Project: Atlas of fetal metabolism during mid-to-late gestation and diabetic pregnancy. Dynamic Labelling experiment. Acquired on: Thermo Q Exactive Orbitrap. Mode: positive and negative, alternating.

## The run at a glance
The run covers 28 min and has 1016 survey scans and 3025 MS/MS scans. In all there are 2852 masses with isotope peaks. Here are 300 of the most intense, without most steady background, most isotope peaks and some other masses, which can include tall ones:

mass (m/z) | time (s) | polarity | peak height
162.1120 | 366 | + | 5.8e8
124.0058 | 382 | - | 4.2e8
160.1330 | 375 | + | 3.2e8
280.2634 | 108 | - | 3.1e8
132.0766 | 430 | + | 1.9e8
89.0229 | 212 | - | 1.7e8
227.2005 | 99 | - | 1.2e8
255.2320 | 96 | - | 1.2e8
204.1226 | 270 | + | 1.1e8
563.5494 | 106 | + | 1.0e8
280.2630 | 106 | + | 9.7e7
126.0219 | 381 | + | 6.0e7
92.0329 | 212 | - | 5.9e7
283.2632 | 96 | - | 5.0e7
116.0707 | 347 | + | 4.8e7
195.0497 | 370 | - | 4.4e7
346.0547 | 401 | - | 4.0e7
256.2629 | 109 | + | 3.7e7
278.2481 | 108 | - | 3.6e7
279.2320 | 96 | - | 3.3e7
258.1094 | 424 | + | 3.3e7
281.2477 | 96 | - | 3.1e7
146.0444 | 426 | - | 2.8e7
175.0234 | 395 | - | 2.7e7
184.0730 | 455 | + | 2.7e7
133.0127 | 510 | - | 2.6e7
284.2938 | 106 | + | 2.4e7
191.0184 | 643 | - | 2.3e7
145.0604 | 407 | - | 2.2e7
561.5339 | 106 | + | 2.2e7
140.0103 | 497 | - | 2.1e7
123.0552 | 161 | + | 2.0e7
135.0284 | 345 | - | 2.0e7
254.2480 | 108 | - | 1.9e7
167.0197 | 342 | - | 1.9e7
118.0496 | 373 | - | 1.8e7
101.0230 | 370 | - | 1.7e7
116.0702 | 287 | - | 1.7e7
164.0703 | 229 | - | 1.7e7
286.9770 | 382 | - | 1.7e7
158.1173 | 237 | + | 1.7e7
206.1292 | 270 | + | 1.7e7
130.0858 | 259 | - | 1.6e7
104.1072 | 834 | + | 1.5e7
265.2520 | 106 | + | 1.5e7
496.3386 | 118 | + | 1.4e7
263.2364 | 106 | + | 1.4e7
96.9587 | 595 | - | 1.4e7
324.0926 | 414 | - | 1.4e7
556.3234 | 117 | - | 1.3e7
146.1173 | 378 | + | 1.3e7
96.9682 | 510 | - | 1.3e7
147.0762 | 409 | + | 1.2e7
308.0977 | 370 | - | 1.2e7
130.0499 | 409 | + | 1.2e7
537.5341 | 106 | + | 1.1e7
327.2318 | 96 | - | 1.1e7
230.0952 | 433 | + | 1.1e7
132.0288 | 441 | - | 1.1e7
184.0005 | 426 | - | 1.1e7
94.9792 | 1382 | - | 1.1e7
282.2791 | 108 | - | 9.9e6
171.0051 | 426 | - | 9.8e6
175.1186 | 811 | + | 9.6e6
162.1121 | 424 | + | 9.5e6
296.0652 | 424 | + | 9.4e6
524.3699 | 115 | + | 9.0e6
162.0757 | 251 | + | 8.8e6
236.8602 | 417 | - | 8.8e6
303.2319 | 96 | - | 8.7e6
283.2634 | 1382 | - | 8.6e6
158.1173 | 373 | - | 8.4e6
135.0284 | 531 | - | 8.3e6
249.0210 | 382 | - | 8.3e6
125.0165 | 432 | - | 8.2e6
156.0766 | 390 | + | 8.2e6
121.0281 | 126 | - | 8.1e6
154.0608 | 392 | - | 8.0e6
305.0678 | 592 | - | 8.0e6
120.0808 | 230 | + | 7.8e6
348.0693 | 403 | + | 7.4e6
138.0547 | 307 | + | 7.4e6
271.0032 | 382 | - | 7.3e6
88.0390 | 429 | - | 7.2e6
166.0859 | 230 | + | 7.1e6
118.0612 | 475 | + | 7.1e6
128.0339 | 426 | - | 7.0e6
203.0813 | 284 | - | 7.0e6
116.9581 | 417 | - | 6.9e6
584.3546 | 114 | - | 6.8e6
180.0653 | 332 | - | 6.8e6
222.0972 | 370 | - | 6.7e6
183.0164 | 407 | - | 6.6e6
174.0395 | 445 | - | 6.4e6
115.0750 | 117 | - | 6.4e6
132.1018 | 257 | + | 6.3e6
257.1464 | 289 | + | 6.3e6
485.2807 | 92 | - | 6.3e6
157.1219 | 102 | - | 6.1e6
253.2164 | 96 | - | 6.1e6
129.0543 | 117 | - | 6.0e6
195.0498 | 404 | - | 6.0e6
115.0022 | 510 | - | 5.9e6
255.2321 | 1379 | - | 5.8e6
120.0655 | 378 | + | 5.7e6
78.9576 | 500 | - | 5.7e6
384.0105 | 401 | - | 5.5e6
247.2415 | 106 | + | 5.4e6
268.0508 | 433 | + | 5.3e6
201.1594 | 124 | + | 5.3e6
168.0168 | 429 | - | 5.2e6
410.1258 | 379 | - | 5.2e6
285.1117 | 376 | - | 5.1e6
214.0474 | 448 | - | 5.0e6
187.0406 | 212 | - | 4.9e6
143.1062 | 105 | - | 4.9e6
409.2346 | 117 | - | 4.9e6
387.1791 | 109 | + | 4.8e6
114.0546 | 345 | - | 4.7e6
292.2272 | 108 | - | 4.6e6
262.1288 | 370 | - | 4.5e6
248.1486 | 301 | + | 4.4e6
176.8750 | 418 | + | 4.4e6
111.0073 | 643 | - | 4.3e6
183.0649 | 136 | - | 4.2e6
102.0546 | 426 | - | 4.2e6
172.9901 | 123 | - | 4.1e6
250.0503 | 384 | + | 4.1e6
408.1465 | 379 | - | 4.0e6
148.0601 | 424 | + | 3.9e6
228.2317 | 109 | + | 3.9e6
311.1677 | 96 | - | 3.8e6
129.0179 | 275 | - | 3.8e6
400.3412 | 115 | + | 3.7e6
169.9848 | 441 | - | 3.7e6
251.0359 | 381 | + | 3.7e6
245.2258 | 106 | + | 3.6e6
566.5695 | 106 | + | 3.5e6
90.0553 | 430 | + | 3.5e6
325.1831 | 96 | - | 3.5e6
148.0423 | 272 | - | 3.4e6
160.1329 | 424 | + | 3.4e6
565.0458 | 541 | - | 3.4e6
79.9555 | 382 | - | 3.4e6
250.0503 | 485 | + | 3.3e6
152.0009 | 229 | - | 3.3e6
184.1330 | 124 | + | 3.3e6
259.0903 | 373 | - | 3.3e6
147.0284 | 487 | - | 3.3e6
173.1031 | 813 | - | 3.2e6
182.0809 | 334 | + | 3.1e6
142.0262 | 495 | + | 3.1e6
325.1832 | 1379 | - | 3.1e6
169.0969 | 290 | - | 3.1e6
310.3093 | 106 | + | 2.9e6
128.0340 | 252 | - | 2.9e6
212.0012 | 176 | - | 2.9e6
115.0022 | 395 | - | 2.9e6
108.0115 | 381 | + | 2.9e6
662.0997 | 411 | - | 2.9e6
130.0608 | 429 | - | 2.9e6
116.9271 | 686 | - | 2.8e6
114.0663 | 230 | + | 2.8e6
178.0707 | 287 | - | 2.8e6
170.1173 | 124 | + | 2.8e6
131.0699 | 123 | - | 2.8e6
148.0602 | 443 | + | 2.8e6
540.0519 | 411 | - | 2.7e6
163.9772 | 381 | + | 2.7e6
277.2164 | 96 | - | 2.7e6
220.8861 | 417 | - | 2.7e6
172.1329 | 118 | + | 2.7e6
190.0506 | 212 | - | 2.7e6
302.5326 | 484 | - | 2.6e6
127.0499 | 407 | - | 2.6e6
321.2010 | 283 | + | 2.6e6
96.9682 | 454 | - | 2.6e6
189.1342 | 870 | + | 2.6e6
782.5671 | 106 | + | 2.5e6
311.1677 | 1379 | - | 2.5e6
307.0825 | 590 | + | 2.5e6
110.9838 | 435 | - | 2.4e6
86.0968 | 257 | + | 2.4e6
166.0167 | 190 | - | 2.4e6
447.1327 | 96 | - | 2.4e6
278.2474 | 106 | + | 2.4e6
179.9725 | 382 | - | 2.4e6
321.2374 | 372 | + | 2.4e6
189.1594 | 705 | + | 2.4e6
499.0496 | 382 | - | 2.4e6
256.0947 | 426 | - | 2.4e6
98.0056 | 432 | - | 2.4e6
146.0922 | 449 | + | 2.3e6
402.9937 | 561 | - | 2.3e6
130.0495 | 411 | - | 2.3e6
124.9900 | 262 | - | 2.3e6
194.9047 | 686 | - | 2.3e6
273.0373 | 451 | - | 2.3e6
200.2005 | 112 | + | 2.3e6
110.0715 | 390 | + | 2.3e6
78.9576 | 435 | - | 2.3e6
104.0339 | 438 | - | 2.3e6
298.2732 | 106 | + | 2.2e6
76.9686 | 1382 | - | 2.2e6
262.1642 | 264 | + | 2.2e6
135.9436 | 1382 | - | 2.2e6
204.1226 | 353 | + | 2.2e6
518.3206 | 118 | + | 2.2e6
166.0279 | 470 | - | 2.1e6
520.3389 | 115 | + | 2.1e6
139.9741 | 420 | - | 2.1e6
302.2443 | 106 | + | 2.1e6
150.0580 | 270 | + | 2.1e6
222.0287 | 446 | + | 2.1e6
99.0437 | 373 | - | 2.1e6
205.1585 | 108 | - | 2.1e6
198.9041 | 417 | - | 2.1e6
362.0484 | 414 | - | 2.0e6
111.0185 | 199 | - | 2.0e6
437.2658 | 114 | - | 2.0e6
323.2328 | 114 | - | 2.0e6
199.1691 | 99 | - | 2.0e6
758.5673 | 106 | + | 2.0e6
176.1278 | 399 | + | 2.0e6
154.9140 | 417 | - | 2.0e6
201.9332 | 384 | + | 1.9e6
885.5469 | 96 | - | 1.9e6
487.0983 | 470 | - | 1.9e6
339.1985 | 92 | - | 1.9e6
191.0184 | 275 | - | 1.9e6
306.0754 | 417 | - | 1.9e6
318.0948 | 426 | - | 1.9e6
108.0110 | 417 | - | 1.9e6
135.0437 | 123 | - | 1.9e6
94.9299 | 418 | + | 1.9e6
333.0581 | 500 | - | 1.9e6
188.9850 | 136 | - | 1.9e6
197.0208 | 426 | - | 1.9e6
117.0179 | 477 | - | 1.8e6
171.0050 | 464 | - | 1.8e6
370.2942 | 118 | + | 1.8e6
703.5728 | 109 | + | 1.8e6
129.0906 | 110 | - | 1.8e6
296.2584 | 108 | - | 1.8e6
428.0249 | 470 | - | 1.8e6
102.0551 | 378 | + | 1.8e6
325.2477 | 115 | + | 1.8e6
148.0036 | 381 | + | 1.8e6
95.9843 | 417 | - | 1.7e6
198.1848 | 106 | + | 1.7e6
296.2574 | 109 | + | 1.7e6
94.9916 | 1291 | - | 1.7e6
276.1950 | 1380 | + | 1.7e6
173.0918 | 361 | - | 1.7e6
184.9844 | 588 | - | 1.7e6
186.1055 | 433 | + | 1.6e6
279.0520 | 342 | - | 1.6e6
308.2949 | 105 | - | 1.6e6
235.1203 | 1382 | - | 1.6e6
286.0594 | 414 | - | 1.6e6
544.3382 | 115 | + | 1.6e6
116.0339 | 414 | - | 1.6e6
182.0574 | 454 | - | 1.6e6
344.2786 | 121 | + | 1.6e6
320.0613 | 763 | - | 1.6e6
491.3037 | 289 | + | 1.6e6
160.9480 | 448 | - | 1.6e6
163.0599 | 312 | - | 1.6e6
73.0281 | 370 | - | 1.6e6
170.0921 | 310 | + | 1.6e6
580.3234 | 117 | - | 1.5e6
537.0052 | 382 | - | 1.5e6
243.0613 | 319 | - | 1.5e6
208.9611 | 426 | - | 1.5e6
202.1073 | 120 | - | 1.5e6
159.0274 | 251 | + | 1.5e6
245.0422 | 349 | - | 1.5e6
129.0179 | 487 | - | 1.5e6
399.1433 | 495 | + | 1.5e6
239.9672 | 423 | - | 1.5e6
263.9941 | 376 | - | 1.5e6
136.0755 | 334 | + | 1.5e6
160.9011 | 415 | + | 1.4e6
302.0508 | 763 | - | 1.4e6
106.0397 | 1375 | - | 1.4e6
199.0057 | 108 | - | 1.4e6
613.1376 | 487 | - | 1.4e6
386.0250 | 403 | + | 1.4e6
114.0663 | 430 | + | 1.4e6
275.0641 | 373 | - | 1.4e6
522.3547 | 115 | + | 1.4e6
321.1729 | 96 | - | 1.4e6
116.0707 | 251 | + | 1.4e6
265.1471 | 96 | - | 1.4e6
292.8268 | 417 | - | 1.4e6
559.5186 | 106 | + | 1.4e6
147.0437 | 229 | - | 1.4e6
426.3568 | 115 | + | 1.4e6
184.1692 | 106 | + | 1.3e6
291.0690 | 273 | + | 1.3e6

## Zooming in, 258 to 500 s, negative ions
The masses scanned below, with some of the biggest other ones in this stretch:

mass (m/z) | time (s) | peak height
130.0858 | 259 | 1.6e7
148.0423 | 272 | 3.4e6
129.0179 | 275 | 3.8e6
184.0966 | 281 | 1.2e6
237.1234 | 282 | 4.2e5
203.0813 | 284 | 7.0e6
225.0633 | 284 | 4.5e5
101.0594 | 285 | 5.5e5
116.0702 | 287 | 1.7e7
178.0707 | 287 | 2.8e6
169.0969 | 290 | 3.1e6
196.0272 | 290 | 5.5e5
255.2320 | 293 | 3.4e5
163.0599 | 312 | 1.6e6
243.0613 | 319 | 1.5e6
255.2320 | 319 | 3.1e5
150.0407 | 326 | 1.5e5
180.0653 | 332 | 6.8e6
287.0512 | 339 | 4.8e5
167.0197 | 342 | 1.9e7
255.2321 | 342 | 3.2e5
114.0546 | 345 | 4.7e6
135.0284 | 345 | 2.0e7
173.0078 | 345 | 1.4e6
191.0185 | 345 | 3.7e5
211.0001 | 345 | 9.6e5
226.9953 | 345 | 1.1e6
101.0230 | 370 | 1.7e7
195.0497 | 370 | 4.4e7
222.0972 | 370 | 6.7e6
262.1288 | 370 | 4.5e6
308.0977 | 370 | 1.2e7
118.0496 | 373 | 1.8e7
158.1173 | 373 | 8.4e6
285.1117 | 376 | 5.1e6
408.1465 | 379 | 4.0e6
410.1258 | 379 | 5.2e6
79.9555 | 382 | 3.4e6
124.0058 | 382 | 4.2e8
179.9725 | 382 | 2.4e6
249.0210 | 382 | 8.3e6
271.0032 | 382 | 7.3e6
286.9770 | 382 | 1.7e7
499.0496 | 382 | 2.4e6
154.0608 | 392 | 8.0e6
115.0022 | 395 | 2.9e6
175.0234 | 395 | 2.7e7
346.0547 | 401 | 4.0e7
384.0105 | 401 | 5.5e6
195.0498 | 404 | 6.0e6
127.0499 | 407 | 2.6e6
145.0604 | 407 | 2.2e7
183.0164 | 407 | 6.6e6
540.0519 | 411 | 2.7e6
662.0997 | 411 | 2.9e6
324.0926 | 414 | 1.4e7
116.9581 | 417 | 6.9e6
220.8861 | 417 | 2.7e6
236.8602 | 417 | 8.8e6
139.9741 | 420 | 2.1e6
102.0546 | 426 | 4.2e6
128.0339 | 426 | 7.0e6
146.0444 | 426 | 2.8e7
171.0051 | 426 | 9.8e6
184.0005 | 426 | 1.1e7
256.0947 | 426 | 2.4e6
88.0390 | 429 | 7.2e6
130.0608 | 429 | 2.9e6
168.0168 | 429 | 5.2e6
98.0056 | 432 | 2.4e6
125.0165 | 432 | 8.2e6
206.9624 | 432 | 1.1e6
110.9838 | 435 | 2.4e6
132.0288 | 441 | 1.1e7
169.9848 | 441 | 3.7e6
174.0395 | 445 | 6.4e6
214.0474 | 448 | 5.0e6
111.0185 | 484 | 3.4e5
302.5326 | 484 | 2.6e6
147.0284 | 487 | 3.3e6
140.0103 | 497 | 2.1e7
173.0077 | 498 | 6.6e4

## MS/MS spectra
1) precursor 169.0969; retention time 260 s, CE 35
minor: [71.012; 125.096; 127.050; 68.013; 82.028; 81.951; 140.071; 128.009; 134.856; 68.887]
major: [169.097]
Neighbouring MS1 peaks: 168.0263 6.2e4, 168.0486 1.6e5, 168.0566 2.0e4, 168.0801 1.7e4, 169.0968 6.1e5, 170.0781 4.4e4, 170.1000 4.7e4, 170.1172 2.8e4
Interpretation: Best ion formula, uncertain: C8H13N2O2-. The call may need more than this one scan.

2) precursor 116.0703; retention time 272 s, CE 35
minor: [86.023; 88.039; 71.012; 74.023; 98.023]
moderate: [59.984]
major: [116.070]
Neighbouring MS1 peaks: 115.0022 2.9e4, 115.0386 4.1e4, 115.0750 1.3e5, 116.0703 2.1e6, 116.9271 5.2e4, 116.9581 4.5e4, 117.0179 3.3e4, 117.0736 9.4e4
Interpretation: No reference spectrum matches. Formula: undetermined. Neutral losses: C2H4 to 88.039, C2H7N to 71.012.

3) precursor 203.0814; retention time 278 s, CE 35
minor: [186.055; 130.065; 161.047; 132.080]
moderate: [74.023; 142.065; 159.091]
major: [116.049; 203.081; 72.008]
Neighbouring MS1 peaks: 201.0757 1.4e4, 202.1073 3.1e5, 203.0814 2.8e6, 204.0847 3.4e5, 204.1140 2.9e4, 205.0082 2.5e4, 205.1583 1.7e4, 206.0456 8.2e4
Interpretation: Best ion formula, uncertain: C11H11N2O2-. The call may need more than this one scan.

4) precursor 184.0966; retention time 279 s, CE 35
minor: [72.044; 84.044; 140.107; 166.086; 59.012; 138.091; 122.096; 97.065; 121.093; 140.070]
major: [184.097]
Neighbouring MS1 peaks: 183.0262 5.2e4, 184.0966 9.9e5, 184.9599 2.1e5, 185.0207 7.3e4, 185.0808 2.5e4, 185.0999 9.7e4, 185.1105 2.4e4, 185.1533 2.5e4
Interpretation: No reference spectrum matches. Formula: undetermined. Neutral losses: H2O to 166.086, CO2 to 140.107, CH2O2 to 138.091.

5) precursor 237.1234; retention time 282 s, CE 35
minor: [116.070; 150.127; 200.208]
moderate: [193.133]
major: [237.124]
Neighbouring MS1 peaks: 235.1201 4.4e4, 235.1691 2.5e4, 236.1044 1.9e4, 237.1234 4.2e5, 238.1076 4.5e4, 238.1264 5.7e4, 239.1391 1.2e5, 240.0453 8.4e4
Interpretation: Best ion formula, uncertain: C12H17N2O3-. This scan alone may not settle the call.

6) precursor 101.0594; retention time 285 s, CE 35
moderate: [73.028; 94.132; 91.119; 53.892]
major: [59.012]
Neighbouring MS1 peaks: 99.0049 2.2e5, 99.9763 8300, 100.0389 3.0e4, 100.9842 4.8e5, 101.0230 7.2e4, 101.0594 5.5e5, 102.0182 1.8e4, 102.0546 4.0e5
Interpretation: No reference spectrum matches. Formula: undetermined. Neutral losses: C3H6 to 59.012. The spectrum may be mixed.

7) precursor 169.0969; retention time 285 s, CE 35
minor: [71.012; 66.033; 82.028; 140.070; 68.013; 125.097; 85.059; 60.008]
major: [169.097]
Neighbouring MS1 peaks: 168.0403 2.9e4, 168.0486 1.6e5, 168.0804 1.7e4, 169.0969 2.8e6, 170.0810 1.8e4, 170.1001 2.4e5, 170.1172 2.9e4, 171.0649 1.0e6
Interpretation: Best ion formula, uncertain: C8H13N2O2-. The call may need more than this one scan.

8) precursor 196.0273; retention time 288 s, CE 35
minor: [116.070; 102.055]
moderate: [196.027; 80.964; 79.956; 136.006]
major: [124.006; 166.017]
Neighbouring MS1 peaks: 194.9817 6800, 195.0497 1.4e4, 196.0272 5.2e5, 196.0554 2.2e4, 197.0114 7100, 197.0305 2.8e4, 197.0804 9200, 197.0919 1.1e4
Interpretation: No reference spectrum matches. Formula: undetermined. Neutral losses: CH2O to 166.017, C2H4O2 to 136.006.

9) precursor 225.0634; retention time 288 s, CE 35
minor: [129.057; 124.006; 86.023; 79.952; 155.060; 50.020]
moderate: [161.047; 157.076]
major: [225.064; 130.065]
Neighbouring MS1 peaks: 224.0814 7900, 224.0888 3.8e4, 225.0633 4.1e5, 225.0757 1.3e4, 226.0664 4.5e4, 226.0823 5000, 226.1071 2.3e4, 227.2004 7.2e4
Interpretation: The ion is C11H10N2NaO2-. Another ion of the same compound would help confirm this.

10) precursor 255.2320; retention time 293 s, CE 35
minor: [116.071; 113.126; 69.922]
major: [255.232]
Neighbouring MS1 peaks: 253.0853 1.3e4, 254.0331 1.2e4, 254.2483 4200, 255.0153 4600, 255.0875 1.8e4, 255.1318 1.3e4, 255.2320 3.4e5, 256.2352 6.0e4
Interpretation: Best ion formula, uncertain: C16H31O2-.

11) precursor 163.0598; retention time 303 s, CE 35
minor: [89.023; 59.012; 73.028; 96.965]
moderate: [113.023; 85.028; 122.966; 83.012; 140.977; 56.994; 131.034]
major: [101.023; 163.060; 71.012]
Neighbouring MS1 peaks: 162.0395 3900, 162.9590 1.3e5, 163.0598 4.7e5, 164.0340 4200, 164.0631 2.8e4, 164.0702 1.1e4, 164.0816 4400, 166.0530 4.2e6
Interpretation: The ion is C6H11O5-.

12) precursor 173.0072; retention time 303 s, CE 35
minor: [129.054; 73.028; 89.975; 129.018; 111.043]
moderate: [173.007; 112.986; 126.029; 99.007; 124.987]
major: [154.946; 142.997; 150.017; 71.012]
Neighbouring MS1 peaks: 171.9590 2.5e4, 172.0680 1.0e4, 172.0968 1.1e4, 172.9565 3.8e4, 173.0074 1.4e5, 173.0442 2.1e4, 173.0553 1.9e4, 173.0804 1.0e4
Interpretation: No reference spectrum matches. Formula: undetermined. Neutral losses: CH2O to 142.997, C2H4O2 to 112.986, C2H2O3 to 99.007.

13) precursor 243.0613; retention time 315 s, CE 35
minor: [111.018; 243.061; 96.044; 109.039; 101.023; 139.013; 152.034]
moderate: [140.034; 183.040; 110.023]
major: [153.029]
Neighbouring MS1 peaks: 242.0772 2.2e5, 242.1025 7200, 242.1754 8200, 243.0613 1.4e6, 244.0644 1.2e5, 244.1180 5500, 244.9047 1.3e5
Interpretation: The ion is C9H11N2O6-.

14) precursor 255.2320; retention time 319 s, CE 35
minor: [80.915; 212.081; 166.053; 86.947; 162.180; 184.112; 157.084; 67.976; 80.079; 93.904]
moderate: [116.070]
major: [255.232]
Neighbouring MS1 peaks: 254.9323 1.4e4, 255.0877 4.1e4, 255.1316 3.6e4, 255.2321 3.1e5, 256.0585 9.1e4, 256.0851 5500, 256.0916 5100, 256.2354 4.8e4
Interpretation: Best ion formula, uncertain: C16H31O2-.

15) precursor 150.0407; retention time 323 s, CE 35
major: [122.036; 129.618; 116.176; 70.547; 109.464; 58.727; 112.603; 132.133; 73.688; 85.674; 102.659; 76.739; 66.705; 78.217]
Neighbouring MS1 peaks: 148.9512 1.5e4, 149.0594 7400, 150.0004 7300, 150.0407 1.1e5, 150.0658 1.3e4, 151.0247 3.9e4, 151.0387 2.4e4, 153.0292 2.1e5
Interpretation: Best ion formula, uncertain: C4H8NO5-. Some main peaks are unassigned, so the spectrum may be mixed.

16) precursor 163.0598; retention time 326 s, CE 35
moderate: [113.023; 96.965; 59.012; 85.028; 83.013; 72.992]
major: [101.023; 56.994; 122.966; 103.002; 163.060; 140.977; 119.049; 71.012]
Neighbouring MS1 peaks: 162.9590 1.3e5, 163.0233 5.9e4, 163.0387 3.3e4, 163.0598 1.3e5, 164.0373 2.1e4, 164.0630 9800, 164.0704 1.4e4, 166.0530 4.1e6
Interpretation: The ion is C6H11O5-. This scan alone may not settle the call. Some main peaks are unassigned, so the spectrum may be mixed. The spectrum may be mixed.

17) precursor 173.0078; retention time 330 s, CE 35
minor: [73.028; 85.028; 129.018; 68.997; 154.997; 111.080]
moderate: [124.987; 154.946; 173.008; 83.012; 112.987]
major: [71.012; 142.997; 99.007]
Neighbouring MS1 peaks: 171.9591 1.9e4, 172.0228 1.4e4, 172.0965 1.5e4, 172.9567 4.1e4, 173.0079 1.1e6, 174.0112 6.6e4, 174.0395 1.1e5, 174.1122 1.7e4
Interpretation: The ion is C6H5O6-. This scan alone may not settle the call.

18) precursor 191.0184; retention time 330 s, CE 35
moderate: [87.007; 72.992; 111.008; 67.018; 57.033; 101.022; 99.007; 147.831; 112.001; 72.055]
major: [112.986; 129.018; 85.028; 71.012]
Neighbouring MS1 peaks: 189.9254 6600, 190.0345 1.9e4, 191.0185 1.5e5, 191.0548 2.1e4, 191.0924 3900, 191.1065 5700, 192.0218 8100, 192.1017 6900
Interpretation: The ion is C6H7O7-. This scan alone may not settle the call.

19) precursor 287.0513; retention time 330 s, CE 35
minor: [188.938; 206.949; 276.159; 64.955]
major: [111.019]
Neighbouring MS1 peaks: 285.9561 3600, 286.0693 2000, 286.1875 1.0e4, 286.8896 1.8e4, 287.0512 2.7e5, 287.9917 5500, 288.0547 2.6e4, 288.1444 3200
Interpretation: Best ion formula, uncertain: C10H11N2O8-. This scan alone may not settle the call.

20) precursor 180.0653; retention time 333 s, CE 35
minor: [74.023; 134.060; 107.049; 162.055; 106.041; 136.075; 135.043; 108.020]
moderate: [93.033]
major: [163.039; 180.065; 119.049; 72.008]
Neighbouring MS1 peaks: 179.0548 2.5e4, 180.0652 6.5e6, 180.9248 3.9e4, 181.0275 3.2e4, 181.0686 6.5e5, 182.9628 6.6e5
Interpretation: Best ion formula, uncertain: C9H10NO3-. The call may need more than this one scan.

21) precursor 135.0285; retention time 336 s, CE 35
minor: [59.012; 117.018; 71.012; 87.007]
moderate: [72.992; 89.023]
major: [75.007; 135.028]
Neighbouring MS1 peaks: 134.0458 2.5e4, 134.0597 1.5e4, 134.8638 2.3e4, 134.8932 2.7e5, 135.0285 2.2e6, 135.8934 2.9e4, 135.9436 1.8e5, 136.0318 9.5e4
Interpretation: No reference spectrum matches. Formula: undetermined. Neutral losses: CH2O2 to 89.023, C2H4O2 to 75.007.

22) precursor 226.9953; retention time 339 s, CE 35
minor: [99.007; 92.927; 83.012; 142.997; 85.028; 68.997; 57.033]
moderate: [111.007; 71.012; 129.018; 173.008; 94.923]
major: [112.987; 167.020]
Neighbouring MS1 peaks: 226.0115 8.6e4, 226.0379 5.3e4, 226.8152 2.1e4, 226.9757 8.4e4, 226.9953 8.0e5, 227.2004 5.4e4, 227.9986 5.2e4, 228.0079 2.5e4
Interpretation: Best ion formula, uncertain: C6H8ClO7-. Another ion of the same compound would help confirm this.

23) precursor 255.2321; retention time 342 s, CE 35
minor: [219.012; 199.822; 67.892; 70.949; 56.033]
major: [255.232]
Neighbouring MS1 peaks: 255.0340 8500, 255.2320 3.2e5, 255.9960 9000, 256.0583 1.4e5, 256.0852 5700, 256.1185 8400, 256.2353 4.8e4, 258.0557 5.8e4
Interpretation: Best ion formula, uncertain: C16H31O2-.

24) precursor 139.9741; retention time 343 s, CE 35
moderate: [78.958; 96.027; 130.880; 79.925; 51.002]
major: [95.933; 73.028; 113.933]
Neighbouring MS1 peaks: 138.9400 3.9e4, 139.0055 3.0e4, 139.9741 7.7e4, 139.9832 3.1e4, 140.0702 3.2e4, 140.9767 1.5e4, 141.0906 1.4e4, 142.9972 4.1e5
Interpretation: Likely inorganic or metal-containing ion. Estimated probability 0.80.

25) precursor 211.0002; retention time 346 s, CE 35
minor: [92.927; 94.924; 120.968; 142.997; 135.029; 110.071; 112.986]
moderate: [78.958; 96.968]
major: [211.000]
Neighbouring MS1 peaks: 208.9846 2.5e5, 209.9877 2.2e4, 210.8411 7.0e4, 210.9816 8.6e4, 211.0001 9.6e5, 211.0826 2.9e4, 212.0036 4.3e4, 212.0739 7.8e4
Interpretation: The ion is C5H8O7P-. This scan alone may not settle the call.

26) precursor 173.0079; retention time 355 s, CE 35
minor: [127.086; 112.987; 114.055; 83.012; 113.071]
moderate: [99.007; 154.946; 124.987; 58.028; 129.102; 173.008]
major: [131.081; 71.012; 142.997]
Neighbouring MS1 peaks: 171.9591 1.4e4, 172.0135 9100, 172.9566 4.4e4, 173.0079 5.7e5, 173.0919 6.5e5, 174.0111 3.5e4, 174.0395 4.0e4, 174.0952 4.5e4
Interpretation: The ion is C6H5O6-. This scan alone may not settle the call. Some main peaks are unassigned, so the spectrum may be mixed. The spectrum may be mixed.

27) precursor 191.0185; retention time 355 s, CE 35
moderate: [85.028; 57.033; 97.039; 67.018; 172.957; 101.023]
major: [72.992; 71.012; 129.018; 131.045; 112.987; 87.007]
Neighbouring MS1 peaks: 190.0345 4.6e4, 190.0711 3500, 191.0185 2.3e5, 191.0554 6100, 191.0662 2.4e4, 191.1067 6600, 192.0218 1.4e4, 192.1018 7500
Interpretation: Best ion formula, uncertain: C6H7O7-.

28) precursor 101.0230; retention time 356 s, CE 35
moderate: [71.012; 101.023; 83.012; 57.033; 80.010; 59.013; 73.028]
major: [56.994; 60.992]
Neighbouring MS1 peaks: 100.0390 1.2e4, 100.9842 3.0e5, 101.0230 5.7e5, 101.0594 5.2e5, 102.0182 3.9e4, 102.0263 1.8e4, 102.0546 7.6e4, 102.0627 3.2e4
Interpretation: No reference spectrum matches. Formula: undetermined. The spectrum may be mixed.

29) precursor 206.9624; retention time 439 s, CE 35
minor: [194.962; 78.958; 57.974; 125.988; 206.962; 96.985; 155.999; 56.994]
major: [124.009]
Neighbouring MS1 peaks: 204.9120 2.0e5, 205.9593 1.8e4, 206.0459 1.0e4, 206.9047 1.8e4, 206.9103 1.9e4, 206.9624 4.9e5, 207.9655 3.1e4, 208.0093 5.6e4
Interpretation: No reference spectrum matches. Ranked ion formulas (unconfirmed): C7H5Cl2O3-, score 0.08.

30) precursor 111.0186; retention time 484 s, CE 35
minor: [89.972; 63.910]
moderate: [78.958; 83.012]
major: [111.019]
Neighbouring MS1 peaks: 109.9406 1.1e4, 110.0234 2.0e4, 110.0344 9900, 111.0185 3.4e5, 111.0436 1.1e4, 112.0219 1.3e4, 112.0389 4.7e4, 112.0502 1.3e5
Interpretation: Likely inorganic or metal-containing ion. Estimated probability 0.65.

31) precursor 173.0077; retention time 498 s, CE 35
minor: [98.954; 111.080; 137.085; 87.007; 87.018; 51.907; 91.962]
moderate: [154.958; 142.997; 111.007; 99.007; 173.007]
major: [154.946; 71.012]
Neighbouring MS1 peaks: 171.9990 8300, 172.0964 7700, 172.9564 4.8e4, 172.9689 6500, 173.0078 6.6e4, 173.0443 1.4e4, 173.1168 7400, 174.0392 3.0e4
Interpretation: Best ion formula, uncertain: C6H5O6-. Another ion of the same compound would help confirm this. Some main peaks are unassigned, so the spectrum may be mixed. The spectrum may be mixed.

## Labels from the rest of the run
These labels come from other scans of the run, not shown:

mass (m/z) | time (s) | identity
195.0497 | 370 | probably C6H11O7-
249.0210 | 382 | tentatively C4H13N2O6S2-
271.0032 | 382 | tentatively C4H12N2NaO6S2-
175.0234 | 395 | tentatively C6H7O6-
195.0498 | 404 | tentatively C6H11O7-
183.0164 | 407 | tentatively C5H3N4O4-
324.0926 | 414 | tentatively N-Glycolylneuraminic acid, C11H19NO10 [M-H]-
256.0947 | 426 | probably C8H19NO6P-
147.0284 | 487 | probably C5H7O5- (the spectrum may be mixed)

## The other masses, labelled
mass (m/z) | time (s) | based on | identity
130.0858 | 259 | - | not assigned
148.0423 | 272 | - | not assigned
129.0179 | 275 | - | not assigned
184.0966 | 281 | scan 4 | not assigned
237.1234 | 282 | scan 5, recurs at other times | tentatively C12H17N2O3- (perhaps background, or a peak's tail)
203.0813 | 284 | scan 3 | tentatively C11H11N2O2-
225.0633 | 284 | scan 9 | probably C11H10N2NaO2-
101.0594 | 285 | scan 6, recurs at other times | not assigned (perhaps background, or a peak's tail)
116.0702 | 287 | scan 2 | not assigned
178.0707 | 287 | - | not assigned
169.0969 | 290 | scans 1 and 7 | tentatively C8H13N2O2-
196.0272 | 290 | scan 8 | not assigned
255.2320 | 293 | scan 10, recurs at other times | tentatively C16H31O2- (perhaps background, or a peak's tail)
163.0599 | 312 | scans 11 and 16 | probably C6H11O5-
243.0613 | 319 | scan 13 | probably C9H11N2O6-
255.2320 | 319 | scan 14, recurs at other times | tentatively C16H31O2- (perhaps background, or a peak's tail)
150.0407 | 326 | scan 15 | tentatively C4H8NO5- (the spectrum may be mixed)
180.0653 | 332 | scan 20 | tentatively C9H10NO3-
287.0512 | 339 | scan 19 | tentatively C10H11N2O8-
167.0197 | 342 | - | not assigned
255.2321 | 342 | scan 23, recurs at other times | tentatively C16H31O2- (perhaps background, or a peak's tail)
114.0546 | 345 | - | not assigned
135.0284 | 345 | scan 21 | not assigned
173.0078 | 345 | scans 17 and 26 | probably C6H5O6-
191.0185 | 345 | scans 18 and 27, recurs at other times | probably C6H7O7- (perhaps background, or a peak's tail)
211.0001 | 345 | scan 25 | probably C5H8O7P-
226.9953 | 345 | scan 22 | tentatively C6H8ClO7-
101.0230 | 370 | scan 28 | not assigned
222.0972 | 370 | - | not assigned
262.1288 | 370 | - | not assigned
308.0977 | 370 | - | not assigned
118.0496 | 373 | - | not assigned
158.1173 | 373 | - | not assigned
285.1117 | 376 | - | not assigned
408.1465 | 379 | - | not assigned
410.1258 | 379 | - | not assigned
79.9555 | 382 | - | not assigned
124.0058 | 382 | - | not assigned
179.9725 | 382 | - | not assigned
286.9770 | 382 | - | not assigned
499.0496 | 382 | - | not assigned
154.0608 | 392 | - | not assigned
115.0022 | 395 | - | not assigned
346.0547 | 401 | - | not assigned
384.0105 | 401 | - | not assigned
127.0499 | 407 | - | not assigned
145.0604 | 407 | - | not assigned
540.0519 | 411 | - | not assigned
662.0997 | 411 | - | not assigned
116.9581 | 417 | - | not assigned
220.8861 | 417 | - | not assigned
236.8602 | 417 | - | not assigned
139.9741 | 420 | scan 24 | probably an inorganic or metal-containing ion
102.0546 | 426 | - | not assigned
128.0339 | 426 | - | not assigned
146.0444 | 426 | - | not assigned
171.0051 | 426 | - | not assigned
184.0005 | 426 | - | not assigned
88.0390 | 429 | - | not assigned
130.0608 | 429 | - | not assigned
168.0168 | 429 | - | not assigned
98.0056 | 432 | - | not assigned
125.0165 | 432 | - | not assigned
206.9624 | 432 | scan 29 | not assigned
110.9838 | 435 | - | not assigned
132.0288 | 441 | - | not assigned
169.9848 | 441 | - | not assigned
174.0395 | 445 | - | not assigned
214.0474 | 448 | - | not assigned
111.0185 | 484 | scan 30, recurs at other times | probably an inorganic or metal-containing ion (perhaps background, or a peak's tail)
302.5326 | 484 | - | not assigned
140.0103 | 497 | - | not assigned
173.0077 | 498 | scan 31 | tentatively C6H5O6- (the spectrum may be mixed)